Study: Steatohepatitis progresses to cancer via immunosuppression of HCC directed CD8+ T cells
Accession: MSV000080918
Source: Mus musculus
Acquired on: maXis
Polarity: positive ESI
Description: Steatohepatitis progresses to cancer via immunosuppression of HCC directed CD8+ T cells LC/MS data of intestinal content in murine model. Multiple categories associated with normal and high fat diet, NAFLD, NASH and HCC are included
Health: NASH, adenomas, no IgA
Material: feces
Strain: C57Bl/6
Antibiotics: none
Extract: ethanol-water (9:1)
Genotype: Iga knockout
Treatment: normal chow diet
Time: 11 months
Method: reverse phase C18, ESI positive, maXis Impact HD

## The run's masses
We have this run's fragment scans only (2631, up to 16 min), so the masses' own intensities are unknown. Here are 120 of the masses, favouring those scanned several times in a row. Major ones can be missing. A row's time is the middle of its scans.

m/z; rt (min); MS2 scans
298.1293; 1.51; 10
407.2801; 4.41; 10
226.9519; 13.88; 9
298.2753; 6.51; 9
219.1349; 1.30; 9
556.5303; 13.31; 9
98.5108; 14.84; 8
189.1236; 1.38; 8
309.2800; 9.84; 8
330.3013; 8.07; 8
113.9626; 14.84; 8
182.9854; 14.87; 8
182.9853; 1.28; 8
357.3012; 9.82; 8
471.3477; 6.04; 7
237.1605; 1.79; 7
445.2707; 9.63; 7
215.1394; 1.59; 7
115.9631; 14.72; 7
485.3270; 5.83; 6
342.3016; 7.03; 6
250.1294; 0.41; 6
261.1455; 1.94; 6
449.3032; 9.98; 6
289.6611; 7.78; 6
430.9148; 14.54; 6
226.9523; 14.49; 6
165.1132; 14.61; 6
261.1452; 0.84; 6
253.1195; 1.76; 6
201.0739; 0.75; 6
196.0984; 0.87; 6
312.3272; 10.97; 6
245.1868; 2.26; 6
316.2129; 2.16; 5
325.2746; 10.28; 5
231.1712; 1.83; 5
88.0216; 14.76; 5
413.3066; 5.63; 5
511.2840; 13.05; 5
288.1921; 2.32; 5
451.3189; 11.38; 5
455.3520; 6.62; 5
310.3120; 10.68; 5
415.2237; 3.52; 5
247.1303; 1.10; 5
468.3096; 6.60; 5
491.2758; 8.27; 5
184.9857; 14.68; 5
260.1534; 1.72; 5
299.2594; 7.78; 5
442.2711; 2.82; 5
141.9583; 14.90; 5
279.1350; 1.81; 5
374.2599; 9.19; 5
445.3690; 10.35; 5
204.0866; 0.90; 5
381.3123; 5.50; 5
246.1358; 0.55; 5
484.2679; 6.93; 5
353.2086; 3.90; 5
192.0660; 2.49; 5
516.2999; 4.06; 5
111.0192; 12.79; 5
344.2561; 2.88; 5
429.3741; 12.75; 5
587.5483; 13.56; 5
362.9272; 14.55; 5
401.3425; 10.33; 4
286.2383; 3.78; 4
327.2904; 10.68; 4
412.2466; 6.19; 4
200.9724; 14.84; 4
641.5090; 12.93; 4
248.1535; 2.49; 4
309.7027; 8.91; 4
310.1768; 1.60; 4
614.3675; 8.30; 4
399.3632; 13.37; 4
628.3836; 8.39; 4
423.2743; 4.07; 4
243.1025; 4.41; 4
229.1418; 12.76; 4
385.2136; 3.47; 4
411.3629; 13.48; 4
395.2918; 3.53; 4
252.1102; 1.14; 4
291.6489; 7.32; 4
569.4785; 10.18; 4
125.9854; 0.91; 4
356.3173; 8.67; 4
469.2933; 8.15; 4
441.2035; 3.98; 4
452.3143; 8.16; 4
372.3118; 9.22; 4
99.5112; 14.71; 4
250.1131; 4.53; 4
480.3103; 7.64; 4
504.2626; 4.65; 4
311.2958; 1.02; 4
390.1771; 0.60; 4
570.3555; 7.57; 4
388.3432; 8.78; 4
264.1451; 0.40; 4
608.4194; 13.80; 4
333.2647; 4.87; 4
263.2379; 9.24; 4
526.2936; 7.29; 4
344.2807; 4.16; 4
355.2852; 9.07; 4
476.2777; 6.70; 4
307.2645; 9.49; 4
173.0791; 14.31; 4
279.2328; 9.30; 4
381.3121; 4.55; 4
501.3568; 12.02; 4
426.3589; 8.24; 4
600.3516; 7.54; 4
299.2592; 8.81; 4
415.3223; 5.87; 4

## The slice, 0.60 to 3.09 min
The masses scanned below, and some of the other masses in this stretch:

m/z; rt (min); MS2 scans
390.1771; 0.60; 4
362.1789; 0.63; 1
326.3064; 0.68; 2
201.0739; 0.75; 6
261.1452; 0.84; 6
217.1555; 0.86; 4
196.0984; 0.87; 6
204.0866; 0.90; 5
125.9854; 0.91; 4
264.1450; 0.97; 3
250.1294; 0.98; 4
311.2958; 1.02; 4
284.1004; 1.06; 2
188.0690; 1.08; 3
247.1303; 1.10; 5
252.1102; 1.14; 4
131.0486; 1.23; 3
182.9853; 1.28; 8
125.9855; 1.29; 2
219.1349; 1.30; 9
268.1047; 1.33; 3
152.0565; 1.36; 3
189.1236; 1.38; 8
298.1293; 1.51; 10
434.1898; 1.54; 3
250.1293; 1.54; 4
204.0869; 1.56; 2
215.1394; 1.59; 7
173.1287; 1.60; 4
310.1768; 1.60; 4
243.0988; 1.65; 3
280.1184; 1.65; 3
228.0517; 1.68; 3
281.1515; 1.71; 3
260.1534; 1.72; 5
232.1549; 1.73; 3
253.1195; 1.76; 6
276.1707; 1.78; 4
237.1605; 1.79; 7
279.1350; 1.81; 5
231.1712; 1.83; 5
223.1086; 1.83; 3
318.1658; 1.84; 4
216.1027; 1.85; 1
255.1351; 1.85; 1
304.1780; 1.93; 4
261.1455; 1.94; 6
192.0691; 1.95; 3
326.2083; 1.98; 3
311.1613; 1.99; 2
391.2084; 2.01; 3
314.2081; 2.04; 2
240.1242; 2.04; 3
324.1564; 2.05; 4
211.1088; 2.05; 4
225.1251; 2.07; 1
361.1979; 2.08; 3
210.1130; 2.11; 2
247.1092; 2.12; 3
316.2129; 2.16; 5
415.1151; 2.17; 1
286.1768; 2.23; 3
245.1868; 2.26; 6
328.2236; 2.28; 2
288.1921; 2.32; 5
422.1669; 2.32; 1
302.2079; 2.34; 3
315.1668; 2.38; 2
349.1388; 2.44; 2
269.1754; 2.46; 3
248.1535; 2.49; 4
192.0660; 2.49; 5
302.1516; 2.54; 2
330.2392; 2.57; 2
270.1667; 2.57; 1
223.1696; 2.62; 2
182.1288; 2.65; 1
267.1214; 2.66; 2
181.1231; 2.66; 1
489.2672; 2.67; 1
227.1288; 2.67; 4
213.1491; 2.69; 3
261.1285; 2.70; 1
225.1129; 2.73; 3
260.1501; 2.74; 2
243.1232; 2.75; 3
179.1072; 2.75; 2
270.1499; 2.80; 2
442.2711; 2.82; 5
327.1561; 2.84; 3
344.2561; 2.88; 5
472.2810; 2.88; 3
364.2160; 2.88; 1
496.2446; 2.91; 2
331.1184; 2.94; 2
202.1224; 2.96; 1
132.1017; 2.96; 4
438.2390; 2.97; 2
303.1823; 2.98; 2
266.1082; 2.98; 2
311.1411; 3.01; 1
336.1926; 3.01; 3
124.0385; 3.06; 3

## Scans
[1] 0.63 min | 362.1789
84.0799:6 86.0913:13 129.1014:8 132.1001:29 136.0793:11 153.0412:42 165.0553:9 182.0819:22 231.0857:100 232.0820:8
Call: Low-mass fragments fit 84.0799 C5H10N+. Formula: undetermined. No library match.

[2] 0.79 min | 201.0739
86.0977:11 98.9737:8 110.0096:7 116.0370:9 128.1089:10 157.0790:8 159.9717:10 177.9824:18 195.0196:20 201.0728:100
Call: Precursor loses C3H9NO2 to 110.0096. Formula: undetermined. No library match.

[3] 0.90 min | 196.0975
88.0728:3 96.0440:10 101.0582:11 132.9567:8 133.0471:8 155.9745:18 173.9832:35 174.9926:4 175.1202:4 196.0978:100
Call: Best ion formula, uncertain: C10H14NO3+. This scan alone may not settle the call.

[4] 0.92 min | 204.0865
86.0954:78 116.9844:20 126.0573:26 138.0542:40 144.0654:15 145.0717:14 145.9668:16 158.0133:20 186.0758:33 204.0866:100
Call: Ion formula C8H14NO5+; adduct and structure open. May be an in-source fragment.

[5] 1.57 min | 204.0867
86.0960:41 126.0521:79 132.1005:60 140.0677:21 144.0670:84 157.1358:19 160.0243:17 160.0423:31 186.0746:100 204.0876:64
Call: Ion formula C8H14NO5+; adduct and structure open. May be an in-source fragment.

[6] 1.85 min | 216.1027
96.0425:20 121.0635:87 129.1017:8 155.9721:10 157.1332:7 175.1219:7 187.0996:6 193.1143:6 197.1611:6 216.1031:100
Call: Formula: undetermined. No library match.

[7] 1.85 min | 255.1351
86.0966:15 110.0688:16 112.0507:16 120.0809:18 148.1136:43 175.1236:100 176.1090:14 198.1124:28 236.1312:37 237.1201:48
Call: Best ion formula, uncertain: C12H19N2O4+.

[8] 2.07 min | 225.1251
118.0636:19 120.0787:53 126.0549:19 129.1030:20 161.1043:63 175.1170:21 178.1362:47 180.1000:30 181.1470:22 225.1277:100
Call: Low-mass fragments fit 126.0549 C6H8NO2+. Formula: undetermined. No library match.

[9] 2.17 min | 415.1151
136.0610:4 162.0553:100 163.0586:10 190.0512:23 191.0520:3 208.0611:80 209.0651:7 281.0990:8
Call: Ion C20H19N2O8+, likely [2M+H]+ of C10H9NO4; structure open. Another ion of the same compound would help confirm this. Estimated probability 0.88.
Peaks: 162.0553: C9H8NO2+; 136.0610: C4H10NO4+

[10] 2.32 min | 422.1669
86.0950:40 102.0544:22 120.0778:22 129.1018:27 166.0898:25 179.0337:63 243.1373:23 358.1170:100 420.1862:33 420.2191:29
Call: Low-mass fragments fit 102.0544 C4H8NO2+. Formula: undetermined. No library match.

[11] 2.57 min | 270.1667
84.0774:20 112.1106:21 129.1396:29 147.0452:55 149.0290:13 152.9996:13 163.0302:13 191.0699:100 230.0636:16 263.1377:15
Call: Formula: undetermined. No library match.

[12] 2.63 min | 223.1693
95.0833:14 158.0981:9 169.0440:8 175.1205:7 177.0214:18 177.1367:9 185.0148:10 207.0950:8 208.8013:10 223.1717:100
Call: Formula: undetermined. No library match.

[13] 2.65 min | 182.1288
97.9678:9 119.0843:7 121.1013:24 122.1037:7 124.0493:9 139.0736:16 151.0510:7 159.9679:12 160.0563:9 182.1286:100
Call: Best ion formula, uncertain: C9H16N3O+. This spectrum alone may not be enough to confirm it.

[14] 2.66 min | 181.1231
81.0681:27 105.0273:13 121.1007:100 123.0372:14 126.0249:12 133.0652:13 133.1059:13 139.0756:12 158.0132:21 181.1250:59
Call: Precursor loses C3H6 to 139.0756, C2H4O2 to 121.1007. Low-mass fragments fit 139.0756 C8H11O2+, 121.1007 C9H13+. Candidate ion formulas, none certain: C11H17O2+ 0.08. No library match.

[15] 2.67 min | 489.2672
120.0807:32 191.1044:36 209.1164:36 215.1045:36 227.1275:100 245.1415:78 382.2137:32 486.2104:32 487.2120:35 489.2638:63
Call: Low-mass fragments fit 120.0807 C8H10N+. Formula: undetermined. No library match.

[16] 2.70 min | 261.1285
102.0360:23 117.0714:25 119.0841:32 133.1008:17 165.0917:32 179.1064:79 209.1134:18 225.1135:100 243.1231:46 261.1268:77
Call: Best ion formula, uncertain: C11H21N2O3S+. This scan alone may not settle the call.

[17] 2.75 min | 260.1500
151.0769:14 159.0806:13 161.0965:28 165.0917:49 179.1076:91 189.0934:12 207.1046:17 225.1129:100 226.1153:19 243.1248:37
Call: Best ion formula, uncertain: C12H22NO5+.

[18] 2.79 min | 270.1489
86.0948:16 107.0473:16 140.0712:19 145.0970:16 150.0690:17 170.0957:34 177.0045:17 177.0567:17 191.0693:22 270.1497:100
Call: Best ion formula, uncertain: C17H20NO2+. This scan alone may not settle the call. Much of the strong signal is not assigned to this ion.

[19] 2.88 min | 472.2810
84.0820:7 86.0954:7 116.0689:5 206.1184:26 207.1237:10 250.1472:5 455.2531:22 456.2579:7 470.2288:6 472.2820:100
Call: Precursor loses NH3 to 455.2531. Low-mass fragments fit 86.0954 C5H12N+. Formula: undetermined. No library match.

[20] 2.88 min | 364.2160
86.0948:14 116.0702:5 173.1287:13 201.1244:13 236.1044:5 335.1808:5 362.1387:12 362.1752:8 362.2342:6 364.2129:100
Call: Low-mass fragments fit 116.0702 C5H10NO2+. Formula: undetermined. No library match.

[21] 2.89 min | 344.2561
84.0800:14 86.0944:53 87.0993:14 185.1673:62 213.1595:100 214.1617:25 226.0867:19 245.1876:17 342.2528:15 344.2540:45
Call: Ion formula C17H34N3O4+; adduct and structure open. This scan alone may not settle the call.

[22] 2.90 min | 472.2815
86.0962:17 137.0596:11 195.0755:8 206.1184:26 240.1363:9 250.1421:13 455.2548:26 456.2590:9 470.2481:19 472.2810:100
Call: Low-mass fragments fit 86.0962 C5H12N+. Formula: undetermined. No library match.

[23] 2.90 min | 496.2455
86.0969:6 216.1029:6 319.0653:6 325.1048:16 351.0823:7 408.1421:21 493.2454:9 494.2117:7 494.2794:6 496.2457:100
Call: Best ion formula, uncertain: C27H34N3O6+. Estimated probability 0.66.
Peaks: 496.2457: C27H34N3O6+ (precursor); 408.1421: C23H22NO6+ (loss of C4H12N2); 351.0823: C18H13N3O5+•; 86.0969: C5H12N+

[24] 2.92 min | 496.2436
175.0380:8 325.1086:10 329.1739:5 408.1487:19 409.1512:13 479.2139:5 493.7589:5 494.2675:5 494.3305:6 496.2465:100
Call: Precursor loses NH3 to 479.2139. Formula: undetermined. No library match.

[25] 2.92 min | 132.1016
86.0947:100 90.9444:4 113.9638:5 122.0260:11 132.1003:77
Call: Best ion formula, uncertain: C6H14NO2+.

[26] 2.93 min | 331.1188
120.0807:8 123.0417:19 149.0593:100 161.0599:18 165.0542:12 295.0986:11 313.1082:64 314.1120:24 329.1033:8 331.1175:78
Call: Ion C18H19O6+, likely [M+H]+ of C18H18O6; structure open. This scan alone may not settle the call. Estimated probability 0.78.
Peaks: 331.1175: C18H19O6+ (precursor); 165.0542: C9H9O3+; 161.0599: C10H9O2+; 149.0593: C9H9O2+

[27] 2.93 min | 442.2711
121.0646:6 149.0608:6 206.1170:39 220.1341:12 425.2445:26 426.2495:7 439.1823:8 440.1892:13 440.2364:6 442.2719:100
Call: Low-mass fragments fit 121.0646 C8H9O+. Formula: undetermined. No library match.

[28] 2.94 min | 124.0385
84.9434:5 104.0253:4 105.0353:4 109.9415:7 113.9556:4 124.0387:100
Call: Reads as inorganic or metal-containing ion. This scan alone may not settle the call. Estimated probability 0.54.

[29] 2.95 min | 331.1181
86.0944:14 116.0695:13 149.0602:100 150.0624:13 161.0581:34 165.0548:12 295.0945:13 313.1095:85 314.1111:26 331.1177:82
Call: Precursor loses 2 H2O to 295.0945. Low-mass fragments fit 116.0695 C5H10NO2+. Formula: undetermined. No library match.

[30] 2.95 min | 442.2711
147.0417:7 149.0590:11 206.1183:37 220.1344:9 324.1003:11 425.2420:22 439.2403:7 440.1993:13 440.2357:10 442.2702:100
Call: Ion formula C25H36N3O4+; adduct and structure open. This scan alone may not settle the call.

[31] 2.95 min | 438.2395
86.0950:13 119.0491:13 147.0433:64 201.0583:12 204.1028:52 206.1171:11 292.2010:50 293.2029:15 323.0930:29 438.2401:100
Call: Best ion formula, uncertain: C25H32N3O4+. This scan alone may not settle the call.

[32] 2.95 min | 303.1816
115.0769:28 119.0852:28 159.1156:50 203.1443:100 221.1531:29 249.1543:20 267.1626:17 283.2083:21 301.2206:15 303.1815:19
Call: Low-mass fragments fit 159.1156 C12H15+, 119.0852 C9H11+. Formula: undetermined. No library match.

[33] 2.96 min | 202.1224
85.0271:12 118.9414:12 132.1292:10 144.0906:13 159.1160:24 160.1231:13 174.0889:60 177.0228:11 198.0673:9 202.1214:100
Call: Best ion formula, uncertain: C13H16NO+. This spectrum alone may not be enough to confirm it.

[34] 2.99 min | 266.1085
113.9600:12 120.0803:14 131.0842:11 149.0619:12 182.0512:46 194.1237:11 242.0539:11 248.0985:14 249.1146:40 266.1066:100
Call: Formula: undetermined. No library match.

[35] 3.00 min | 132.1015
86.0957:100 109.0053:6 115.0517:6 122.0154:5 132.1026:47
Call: Ion C6H14NO2+, likely [M+H]+ of C6H13NO2; structure open. This scan alone may not settle the call. Estimated probability 0.74.
Peaks: 132.1026: C6H14NO2+ (precursor); 86.0957: C5H12N+ (loss of CH2O2)
Ranked candidates for C6H13NO2 [M+H]+: Leucine, CC(C)CC(N)C(=O)O: 43%; Isoleucine, CCC(C)C(N)C(=O)O: 5%; something else: 52%

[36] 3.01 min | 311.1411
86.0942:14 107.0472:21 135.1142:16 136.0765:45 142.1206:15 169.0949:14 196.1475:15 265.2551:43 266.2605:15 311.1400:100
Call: Best ion formula, uncertain: C18H19N2O3+. This scan alone may not settle the call.

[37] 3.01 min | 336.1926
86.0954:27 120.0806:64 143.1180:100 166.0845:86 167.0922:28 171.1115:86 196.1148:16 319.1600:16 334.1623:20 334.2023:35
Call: Ion C17H26N3O4+, likely [M+H]+ of C17H25N3O4; structure open.

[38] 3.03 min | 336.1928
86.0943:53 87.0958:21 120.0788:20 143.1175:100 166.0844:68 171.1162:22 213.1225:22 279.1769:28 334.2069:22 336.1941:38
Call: Ion C17H26N3O4+, likely [M+H]+ of C17H25N3O4; structure open.

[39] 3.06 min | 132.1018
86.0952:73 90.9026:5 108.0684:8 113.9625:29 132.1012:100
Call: Ion formula C6H14NO2+; adduct and structure open. This scan alone may not settle the call.

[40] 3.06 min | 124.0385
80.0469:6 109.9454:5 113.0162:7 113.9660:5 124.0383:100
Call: Reads as inorganic or metal-containing ion. This scan alone may not settle the call. Estimated probability 0.64.

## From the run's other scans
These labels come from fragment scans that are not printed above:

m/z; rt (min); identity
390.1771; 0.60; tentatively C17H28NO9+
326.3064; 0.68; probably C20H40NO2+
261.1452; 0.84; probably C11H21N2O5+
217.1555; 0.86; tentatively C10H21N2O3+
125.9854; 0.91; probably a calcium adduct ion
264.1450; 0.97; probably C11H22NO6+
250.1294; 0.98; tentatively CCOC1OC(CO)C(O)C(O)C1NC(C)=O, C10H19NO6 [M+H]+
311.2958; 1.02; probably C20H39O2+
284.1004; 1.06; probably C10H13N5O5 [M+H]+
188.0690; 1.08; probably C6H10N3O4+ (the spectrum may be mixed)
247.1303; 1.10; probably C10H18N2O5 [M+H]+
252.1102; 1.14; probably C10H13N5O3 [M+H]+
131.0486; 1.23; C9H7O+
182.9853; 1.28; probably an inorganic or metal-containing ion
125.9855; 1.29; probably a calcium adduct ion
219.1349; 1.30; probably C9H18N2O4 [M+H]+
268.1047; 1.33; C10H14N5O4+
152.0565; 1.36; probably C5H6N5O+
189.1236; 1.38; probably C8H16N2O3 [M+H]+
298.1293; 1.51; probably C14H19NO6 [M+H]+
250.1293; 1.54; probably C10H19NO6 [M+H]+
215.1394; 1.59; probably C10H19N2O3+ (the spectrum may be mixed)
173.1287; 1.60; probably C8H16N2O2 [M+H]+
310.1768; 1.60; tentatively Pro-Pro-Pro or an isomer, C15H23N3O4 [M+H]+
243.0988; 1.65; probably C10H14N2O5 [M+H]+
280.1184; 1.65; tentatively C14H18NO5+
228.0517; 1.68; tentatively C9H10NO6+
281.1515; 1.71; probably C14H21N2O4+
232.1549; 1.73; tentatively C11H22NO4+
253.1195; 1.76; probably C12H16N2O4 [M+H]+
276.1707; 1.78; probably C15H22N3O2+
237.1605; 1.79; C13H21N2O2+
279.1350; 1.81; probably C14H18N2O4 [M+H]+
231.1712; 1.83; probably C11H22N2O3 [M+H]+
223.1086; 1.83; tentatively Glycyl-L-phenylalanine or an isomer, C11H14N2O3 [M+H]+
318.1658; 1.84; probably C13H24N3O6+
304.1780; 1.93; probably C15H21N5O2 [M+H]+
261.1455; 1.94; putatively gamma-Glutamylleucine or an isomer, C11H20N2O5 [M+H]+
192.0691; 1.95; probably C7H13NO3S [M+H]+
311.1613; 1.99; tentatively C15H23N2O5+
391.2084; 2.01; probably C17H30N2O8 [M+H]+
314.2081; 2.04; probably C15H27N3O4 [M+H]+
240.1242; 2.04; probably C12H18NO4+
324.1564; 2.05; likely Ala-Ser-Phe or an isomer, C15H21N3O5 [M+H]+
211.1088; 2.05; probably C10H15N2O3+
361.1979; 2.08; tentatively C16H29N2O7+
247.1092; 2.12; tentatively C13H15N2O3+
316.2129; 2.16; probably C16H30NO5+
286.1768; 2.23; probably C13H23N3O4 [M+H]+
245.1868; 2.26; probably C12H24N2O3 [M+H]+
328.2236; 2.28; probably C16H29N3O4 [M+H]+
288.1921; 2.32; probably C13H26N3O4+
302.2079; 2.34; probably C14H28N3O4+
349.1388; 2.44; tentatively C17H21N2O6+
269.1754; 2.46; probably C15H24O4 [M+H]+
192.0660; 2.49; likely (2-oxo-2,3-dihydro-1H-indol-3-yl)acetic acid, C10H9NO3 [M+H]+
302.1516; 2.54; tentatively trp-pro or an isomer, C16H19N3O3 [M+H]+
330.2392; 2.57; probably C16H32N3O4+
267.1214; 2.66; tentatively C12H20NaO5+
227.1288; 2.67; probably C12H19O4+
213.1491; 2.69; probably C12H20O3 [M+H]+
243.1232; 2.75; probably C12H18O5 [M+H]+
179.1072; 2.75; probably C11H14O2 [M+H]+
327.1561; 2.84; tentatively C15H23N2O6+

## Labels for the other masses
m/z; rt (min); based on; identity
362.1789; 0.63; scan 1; not assigned
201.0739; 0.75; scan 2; not assigned
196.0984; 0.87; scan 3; tentatively C10H14NO3+
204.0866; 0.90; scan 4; probably C8H14NO5+
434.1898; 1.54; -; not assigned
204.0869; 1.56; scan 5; probably C8H14NO5+
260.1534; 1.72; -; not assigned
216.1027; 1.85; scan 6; not assigned
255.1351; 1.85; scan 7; tentatively C12H19N2O4+
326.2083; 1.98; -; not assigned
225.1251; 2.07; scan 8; not assigned
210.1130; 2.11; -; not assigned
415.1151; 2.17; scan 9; probably C10H9NO4 [2M+H]+
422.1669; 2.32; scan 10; not assigned
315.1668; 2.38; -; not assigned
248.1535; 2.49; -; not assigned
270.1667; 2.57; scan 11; not assigned
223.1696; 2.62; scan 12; not assigned
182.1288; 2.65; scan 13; tentatively C9H16N3O+
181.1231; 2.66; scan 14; not assigned
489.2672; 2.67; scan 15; not assigned
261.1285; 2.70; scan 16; tentatively C11H21N2O3S+
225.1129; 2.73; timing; probably [M+H-H2O]+ of the molecule that gives 243.1232 (C12H18O5)
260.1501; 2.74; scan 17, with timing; probably [M+NH4]+ of the molecule that gives 243.1232 (C12H18O5)
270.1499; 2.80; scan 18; tentatively C17H20NO2+ (the spectrum may be mixed)
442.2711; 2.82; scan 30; probably C25H36N3O4+
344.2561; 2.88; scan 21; probably C17H34N3O4+
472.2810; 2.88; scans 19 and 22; not assigned
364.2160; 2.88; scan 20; not assigned
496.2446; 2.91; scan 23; tentatively C27H34N3O6+
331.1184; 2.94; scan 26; probably C18H18O6 [M+H]+
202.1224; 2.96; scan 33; tentatively C13H16NO+
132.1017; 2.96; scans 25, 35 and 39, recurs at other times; probably C6H13NO2 [M+H]+ (perhaps background, or a peak's tail)
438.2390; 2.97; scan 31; tentatively C25H32N3O4+
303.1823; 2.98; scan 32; not assigned
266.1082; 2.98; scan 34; not assigned
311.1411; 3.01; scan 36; tentatively C18H19N2O3+
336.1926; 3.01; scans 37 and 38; probably C17H25N3O4 [M+H]+
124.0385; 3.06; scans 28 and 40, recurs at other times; probably an inorganic or metal-containing ion (perhaps background, or a peak's tail)

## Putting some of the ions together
- At 2.75 min, 3 masses probably come from one molecule, C12H18O5: 243.1232 [M+H]+, 260.1501 [M+NH4]+ and 225.1129 [M+H-H2O]+.